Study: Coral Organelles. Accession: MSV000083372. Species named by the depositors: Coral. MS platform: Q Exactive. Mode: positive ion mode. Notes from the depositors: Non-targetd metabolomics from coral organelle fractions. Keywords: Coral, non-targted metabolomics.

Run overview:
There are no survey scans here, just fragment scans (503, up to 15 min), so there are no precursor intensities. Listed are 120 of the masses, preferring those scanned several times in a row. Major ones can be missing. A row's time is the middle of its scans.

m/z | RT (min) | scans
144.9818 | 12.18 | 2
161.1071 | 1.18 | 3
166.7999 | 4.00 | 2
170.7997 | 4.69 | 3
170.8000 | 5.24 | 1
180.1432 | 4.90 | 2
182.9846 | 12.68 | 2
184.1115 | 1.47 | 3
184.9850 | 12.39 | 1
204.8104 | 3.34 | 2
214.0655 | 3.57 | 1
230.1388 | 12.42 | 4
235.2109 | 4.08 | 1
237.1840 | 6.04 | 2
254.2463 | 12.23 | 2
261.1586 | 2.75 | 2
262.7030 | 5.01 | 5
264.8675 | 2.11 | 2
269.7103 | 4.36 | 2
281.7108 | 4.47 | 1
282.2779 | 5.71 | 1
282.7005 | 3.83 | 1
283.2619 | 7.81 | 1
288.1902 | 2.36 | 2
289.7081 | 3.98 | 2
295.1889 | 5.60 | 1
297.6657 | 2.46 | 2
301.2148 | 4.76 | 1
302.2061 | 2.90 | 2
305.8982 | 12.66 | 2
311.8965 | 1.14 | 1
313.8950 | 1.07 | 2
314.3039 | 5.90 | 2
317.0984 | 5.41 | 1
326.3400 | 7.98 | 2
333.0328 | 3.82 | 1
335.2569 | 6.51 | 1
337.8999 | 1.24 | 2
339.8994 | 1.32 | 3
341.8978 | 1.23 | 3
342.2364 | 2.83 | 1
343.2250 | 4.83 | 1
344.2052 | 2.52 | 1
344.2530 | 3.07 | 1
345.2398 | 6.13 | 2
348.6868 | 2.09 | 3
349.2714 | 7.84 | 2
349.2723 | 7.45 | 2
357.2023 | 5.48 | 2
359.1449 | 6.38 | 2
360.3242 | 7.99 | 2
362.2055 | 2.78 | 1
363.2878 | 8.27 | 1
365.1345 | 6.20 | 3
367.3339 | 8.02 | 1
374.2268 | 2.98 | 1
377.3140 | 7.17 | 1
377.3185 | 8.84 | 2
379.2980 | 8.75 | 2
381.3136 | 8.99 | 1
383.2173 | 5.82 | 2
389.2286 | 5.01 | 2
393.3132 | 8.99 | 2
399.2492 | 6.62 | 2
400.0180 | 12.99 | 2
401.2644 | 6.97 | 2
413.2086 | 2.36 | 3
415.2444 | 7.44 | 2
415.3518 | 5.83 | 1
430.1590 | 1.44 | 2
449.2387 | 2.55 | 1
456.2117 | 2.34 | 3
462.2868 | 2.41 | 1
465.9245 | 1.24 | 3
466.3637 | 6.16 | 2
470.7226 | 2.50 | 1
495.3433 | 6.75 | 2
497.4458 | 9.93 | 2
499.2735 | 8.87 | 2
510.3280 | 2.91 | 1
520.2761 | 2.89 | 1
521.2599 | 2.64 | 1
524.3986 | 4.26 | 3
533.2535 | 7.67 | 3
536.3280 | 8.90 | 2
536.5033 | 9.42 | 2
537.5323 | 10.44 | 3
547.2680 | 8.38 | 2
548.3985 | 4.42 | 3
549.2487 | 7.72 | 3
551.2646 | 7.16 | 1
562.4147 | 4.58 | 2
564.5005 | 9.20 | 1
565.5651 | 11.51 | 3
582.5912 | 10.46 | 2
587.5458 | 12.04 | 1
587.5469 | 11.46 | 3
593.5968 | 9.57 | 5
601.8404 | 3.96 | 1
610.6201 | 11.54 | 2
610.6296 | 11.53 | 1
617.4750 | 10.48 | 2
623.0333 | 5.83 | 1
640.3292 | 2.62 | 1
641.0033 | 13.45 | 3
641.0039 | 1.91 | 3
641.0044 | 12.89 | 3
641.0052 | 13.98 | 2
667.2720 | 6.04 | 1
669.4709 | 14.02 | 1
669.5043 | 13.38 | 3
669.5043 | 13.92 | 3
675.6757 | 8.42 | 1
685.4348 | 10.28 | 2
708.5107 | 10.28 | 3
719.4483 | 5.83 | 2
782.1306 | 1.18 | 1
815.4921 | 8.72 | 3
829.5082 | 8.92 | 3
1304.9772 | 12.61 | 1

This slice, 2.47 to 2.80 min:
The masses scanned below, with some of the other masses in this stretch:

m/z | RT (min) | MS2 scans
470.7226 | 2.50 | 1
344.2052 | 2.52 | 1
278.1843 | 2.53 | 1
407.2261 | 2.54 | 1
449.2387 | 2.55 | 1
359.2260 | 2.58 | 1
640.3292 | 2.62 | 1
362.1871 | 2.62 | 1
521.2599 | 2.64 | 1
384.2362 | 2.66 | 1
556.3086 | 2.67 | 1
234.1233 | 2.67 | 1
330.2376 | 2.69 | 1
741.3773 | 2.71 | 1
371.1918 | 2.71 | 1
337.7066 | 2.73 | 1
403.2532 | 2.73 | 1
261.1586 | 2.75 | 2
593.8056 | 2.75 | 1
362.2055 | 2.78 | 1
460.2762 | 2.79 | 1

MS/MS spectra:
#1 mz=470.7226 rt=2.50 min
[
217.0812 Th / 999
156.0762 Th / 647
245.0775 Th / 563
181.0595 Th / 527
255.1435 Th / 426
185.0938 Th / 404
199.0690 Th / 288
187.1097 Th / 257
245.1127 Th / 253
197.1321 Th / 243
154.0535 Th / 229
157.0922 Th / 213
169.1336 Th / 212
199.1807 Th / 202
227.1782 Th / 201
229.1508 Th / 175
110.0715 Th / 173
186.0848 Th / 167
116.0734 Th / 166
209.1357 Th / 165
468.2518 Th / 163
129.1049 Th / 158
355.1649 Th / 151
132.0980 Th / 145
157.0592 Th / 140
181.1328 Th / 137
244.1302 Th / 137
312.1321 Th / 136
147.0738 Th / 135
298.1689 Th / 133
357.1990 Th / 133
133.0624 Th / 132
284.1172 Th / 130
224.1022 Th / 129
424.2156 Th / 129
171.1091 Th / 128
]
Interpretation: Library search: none. No confident formula. By mass alone: 169.1336 C9H17N2O+, 110.0715 C5H8N3+. Often a marker: 110.0715 (histidine immonium); isomers are possible.

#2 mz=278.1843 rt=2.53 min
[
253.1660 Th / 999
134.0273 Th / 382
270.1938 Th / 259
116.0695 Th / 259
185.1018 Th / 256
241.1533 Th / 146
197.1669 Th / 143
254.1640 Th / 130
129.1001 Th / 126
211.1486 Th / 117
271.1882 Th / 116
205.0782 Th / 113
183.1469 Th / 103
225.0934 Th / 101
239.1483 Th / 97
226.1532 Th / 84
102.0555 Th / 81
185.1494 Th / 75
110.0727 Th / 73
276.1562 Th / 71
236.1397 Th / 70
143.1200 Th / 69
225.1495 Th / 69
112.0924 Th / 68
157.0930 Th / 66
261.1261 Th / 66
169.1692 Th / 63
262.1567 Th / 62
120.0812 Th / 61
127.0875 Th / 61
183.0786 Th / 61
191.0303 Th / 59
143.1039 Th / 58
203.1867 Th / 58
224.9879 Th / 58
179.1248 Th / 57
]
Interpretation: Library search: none. No confident formula. By mass alone: 102.0555 C4H8NO2+.

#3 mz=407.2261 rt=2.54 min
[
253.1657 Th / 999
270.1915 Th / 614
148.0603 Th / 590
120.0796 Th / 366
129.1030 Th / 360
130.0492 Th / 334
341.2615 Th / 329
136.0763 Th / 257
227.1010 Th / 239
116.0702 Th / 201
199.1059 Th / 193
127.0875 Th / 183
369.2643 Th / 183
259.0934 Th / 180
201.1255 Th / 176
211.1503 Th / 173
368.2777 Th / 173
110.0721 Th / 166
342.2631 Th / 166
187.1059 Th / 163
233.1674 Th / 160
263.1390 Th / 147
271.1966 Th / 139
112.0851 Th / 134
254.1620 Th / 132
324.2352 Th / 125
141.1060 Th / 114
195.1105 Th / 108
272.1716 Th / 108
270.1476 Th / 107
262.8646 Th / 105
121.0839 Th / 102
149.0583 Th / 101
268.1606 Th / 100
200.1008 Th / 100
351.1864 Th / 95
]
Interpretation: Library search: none. No confident formula. By mass alone: 136.0763 C8H10NO+, 129.1030 C6H13N2O+, 116.0702 C5H10NO2+. Often a marker: 136.0763 (tyrosine immonium); isomers are possible.

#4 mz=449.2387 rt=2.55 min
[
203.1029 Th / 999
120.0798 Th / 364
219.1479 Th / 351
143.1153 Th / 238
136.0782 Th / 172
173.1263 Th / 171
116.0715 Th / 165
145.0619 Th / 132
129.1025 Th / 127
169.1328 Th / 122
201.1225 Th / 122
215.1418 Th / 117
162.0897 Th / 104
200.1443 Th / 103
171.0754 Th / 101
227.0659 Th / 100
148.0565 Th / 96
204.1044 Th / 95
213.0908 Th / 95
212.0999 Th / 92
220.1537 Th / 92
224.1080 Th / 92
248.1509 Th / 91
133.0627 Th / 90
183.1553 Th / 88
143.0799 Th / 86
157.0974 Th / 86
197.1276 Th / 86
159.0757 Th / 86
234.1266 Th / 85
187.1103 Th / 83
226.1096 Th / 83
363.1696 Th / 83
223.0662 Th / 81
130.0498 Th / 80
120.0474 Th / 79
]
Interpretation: Ion formula probably C22H33N4O6+. This spectrum alone may not be enough to confirm it.
Annotated peaks:
227.0659 = C9H11N2O5+
224.1080 = C15H14NO+
215.1418 = C13H17N3+•
213.0908 = C14H13O2+
203.1029 = C8H15N2O4+
200.1443 = C14H18N+
169.1328 = C9H17N2O+
159.0757 = C6H11N2O3+
157.0974 = C7H13N2O2+
145.0619 = C5H9N2O3+
130.0498 = C5H8NO3+
129.1025 = C6H13N2O+
116.0715 = C5H10NO2+

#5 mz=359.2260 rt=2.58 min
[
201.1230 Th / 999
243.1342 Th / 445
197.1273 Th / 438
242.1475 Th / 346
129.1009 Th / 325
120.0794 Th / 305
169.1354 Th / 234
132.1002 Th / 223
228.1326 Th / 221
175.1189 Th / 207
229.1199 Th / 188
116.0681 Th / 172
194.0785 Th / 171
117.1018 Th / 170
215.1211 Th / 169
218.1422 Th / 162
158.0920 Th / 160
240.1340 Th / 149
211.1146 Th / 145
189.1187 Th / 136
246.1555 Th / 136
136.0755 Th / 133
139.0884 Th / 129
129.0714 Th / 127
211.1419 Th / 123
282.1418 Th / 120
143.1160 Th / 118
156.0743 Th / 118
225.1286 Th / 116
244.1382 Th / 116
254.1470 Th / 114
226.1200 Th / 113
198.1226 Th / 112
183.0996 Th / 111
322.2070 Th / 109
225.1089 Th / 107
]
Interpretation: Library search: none. No confident formula. By mass alone: 158.0920 C6H12N3O2+, 136.0755 C8H10NO+, 117.1018 C5H13N2O+.

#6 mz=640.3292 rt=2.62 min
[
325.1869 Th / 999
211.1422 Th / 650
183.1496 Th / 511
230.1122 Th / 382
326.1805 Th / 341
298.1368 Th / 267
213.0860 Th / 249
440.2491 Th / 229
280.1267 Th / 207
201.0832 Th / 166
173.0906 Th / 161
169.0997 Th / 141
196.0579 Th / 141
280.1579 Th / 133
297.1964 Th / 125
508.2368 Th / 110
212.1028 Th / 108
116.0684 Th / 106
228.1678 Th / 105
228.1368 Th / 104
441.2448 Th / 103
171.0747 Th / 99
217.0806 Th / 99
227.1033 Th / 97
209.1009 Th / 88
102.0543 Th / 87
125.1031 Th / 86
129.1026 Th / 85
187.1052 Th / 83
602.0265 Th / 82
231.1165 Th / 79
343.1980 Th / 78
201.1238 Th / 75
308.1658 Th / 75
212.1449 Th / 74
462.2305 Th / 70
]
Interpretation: C28H46N7O10+; most likely C28H45N7O10 as [M+H]+. No structure assigned. This scan alone may not settle the call.
Annotated peaks:
508.2368 = C18H34N7O10+
462.2305 = C17H32N7O8+
343.1980 = C15H27N4O5+
326.1805 = C13H28NO8+
308.1658 = C20H22NO2+
298.1368 = C8H20N5O7+
297.1964 = C19H25N2O+
280.1579 = C18H20N2O+•
230.1122 = C7H14N6O3+•
213.0860 = C7H11N5O3+•
212.1028 = C9H14N3O3+
211.1422 = C9H17N5O+•
201.1238 = C9H17N2O3+
183.1496 = C10H19N2O+
129.1026 = C6H13N2O+
102.0543 = C4H8NO2+

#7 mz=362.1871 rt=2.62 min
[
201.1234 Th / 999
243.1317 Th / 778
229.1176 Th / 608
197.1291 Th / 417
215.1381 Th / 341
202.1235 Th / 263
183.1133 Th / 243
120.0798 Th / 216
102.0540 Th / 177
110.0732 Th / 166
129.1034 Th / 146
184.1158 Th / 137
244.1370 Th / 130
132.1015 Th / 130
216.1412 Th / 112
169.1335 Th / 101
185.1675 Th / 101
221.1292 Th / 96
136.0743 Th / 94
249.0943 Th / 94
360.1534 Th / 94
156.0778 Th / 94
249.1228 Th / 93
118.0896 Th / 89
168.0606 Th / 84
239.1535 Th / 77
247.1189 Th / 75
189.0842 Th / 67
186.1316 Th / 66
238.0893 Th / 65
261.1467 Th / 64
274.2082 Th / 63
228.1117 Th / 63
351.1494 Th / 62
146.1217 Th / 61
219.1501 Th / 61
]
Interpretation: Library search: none. No confident formula. By mass alone: 169.1335 C9H17N2O+.

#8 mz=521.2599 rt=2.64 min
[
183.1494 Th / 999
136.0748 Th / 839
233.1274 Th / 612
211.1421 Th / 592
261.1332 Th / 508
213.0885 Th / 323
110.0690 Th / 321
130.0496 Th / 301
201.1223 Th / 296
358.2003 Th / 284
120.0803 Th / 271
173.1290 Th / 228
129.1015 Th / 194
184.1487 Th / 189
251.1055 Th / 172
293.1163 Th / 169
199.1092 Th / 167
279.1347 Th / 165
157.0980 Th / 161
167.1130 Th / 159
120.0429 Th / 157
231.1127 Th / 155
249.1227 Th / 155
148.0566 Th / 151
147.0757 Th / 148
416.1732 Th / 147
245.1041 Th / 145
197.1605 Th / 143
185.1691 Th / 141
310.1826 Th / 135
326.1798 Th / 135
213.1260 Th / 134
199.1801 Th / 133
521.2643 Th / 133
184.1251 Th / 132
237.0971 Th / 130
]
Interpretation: The ion at 261.1332 would be the monomer if this is a proton-bound dimer. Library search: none. No confident formula. By mass alone: 173.1290 C8H17N2O2+, 130.0496 C5H8NO3+, 120.0803 C8H10N+. Often a marker: 120.0803 (phenylalanine immonium); isomers are possible.

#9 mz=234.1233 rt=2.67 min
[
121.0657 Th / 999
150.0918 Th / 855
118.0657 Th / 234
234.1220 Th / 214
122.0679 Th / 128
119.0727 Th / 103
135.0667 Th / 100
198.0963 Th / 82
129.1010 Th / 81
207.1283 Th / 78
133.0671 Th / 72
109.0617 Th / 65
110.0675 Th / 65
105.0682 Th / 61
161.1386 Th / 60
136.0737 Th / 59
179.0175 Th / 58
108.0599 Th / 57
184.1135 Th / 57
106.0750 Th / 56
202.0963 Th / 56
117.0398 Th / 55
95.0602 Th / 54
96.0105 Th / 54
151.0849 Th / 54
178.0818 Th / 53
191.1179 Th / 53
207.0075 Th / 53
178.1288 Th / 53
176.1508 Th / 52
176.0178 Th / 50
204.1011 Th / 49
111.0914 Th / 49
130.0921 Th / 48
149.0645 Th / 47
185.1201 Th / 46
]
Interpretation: C12H16N3O2+; most likely C12H15N3O2 as [M+H]+. No structure assigned. This scan alone may not settle the call.
Annotated peaks:
234.1220 = C12H16N3O2+ precursor
191.1179 = C11H15N2O+ loss of HNCO
150.0918 = C9H12NO+ loss of C3H4N2O
121.0657 = C8H9O+
119.0727 = C8H9N+•
118.0657 = C8H8N+
111.0914 = C6H11N2+
95.0602 = C5H7N2+

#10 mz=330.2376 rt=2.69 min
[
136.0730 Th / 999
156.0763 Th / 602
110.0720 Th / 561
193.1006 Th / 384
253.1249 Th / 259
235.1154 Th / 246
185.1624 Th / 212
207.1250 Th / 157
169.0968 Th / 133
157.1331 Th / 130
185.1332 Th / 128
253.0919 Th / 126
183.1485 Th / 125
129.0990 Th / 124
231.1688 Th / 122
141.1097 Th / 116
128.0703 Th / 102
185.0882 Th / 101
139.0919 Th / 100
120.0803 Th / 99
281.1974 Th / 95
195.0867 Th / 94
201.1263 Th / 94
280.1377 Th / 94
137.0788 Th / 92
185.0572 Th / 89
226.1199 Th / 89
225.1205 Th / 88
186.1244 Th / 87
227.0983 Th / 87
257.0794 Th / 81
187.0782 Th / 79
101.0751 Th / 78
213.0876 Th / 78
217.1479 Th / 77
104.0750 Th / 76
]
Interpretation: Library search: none. No confident formula. By mass alone: 156.0763 C6H10N3O2+, 120.0803 C8H10N+.

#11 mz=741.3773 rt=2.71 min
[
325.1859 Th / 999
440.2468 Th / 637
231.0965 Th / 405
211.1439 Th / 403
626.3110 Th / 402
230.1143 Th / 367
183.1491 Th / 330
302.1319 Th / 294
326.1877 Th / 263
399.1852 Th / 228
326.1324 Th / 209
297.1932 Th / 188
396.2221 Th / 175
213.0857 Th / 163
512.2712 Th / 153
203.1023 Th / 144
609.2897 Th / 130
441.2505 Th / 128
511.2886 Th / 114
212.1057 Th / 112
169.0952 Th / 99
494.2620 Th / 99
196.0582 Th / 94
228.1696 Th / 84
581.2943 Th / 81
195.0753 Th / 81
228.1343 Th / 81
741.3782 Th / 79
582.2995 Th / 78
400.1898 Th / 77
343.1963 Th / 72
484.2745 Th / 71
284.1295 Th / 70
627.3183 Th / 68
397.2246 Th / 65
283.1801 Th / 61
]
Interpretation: C32H53N8O12+; most likely C32H52N8O12 as [M+H]+. No structure assigned.
Annotated peaks:
741.3782 = C32H53N8O12+ precursor
582.2995 = C23H44N5O12+
440.2468 = C15H34N7O8+
396.2221 = C17H34NO9+
343.1963 = C14H31O9+
325.1859 = C14H29O8+
297.1932 = C14H25N4O3+
284.1295 = C17H18NO3+
283.1801 = C18H23N2O+
231.0965 = C7H13N5O4+•
228.1343 = C10H18N3O3+
213.0857 = C7H11N5O3+•
212.1057 = C12H12N4+•
211.1439 = C11H19N2O2+
203.1023 = C8H15N2O4+
183.1491 = C10H19N2O+

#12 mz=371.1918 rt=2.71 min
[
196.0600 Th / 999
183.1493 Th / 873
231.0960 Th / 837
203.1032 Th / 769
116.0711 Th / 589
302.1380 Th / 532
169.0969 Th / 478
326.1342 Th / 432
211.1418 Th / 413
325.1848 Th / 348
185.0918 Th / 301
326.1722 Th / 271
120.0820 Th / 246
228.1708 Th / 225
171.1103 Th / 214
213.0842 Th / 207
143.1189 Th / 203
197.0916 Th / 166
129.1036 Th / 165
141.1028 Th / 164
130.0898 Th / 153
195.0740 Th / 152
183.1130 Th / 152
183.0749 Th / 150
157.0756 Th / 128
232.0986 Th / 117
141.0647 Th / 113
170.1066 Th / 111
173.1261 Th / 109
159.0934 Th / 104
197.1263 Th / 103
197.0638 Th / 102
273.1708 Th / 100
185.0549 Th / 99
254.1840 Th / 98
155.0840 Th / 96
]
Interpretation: Ion formula probably C16H27N4O6+. This spectrum alone may not be enough to confirm it.
Annotated peaks:
326.1722 = C15H24N3O5+ loss of CH3NO
326.1342 = C14H20N3O6+ loss of C2H7N
302.1380 = C15H18N4O3+•
228.1708 = C11H22N3O2+
203.1032 = C8H15N2O4+
197.0916 = C9H13N2O3+
196.0600 = C9H10NO4+
185.0918 = C8H13N2O3+
185.0549 = C7H9N2O4+
183.1493 = C10H19N2O+
183.1130 = C9H15N2O2+
169.0969 = C8H13N2O2+
157.0756 = C10H9N2+
143.1189 = C7H15N2O+
141.1028 = C7H13N2O+
116.0711 = C5H10NO2+

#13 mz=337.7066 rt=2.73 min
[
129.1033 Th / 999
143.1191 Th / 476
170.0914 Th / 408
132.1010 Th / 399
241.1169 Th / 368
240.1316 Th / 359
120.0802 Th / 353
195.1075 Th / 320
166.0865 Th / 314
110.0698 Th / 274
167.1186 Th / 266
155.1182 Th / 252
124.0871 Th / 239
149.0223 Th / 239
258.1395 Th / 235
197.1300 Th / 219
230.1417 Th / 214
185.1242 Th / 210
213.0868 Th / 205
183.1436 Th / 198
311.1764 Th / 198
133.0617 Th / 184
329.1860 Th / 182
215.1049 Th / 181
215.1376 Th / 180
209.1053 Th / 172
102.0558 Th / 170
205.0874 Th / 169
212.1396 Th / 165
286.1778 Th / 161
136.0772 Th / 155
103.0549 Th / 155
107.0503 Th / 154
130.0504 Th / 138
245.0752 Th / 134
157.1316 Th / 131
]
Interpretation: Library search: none. No confident formula. By mass alone: 130.0504 C5H8NO3+, 124.0871 C6H10N3+, 103.0549 C8H7+.

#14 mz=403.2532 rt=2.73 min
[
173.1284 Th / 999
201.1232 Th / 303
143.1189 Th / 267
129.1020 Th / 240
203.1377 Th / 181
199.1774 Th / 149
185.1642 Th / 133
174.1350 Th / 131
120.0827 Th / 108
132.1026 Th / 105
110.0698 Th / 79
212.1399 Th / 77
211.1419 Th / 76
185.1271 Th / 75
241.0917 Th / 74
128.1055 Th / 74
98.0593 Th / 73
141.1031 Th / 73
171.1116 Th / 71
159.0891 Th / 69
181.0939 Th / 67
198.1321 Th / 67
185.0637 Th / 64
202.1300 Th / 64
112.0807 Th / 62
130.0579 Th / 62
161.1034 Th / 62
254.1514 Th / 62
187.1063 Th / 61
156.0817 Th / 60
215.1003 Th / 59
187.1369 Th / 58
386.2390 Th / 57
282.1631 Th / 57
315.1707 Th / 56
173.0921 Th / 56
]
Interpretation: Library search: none. No confident formula. By mass alone: 174.1350 C6H16N5O+, 173.1284 C8H17N2O2+, 173.0921 C7H13N2O3+, 132.1026 C6H14NO2+, 129.1020 C6H13N2O+.

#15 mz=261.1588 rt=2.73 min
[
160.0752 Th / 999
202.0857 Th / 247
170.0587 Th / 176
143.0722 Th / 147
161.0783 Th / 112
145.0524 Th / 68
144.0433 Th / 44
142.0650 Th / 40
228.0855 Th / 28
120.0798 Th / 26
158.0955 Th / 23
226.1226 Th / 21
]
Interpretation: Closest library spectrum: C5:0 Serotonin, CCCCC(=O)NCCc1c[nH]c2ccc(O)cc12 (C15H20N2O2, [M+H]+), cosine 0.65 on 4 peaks; too weak to name it. No confident formula. Mass differences fit C3H9N to 202.0857.

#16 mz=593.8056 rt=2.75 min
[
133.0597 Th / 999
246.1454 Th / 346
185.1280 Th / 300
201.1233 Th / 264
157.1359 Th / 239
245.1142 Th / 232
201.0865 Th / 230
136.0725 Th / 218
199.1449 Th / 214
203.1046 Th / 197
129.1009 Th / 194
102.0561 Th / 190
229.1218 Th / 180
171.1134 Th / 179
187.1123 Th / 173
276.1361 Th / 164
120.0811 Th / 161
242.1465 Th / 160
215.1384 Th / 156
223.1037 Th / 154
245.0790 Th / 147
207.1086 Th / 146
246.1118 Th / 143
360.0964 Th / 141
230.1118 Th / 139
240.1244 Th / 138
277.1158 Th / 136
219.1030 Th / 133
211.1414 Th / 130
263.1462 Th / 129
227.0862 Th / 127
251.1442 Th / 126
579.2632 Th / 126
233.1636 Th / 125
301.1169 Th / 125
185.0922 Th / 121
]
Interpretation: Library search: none. No confident formula. By mass alone: 171.1134 C8H15N2O2+, 120.0811 C8H10N+. Often a marker: 120.0811 (phenylalanine immonium); isomers are possible.

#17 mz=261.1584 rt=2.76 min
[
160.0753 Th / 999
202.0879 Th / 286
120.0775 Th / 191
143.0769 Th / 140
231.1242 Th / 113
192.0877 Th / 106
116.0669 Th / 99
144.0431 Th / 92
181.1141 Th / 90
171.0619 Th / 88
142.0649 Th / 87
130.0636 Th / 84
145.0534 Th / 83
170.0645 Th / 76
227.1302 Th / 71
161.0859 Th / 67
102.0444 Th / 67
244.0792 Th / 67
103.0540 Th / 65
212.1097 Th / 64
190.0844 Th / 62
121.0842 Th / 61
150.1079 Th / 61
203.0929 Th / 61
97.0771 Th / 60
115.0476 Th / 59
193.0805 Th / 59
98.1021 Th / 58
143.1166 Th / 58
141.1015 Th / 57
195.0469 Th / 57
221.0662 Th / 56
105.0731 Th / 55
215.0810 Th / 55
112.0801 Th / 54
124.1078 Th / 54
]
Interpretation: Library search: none. No confident formula. By mass alone: 142.0649 C10H8N+, 103.0540 C8H7+.

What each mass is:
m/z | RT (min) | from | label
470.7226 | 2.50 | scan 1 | no label
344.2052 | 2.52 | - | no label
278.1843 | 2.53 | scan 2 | no label
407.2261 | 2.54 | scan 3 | no label
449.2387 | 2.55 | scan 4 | tentatively C22H33N4O6+
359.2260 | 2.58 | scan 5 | no label
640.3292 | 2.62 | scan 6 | probably C28H45N7O10 [M+H]+
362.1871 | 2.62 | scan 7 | no label
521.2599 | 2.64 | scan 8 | no label
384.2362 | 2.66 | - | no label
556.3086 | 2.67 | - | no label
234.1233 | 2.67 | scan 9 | probably C12H15N3O2 [M+H]+
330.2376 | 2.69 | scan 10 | no label
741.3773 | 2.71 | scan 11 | probably C32H52N8O12 [M+H]+
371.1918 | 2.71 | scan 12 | tentatively C16H27N4O6+
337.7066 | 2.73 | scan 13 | no label
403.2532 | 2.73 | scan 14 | no label
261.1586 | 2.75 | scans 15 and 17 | no label
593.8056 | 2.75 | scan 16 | no label
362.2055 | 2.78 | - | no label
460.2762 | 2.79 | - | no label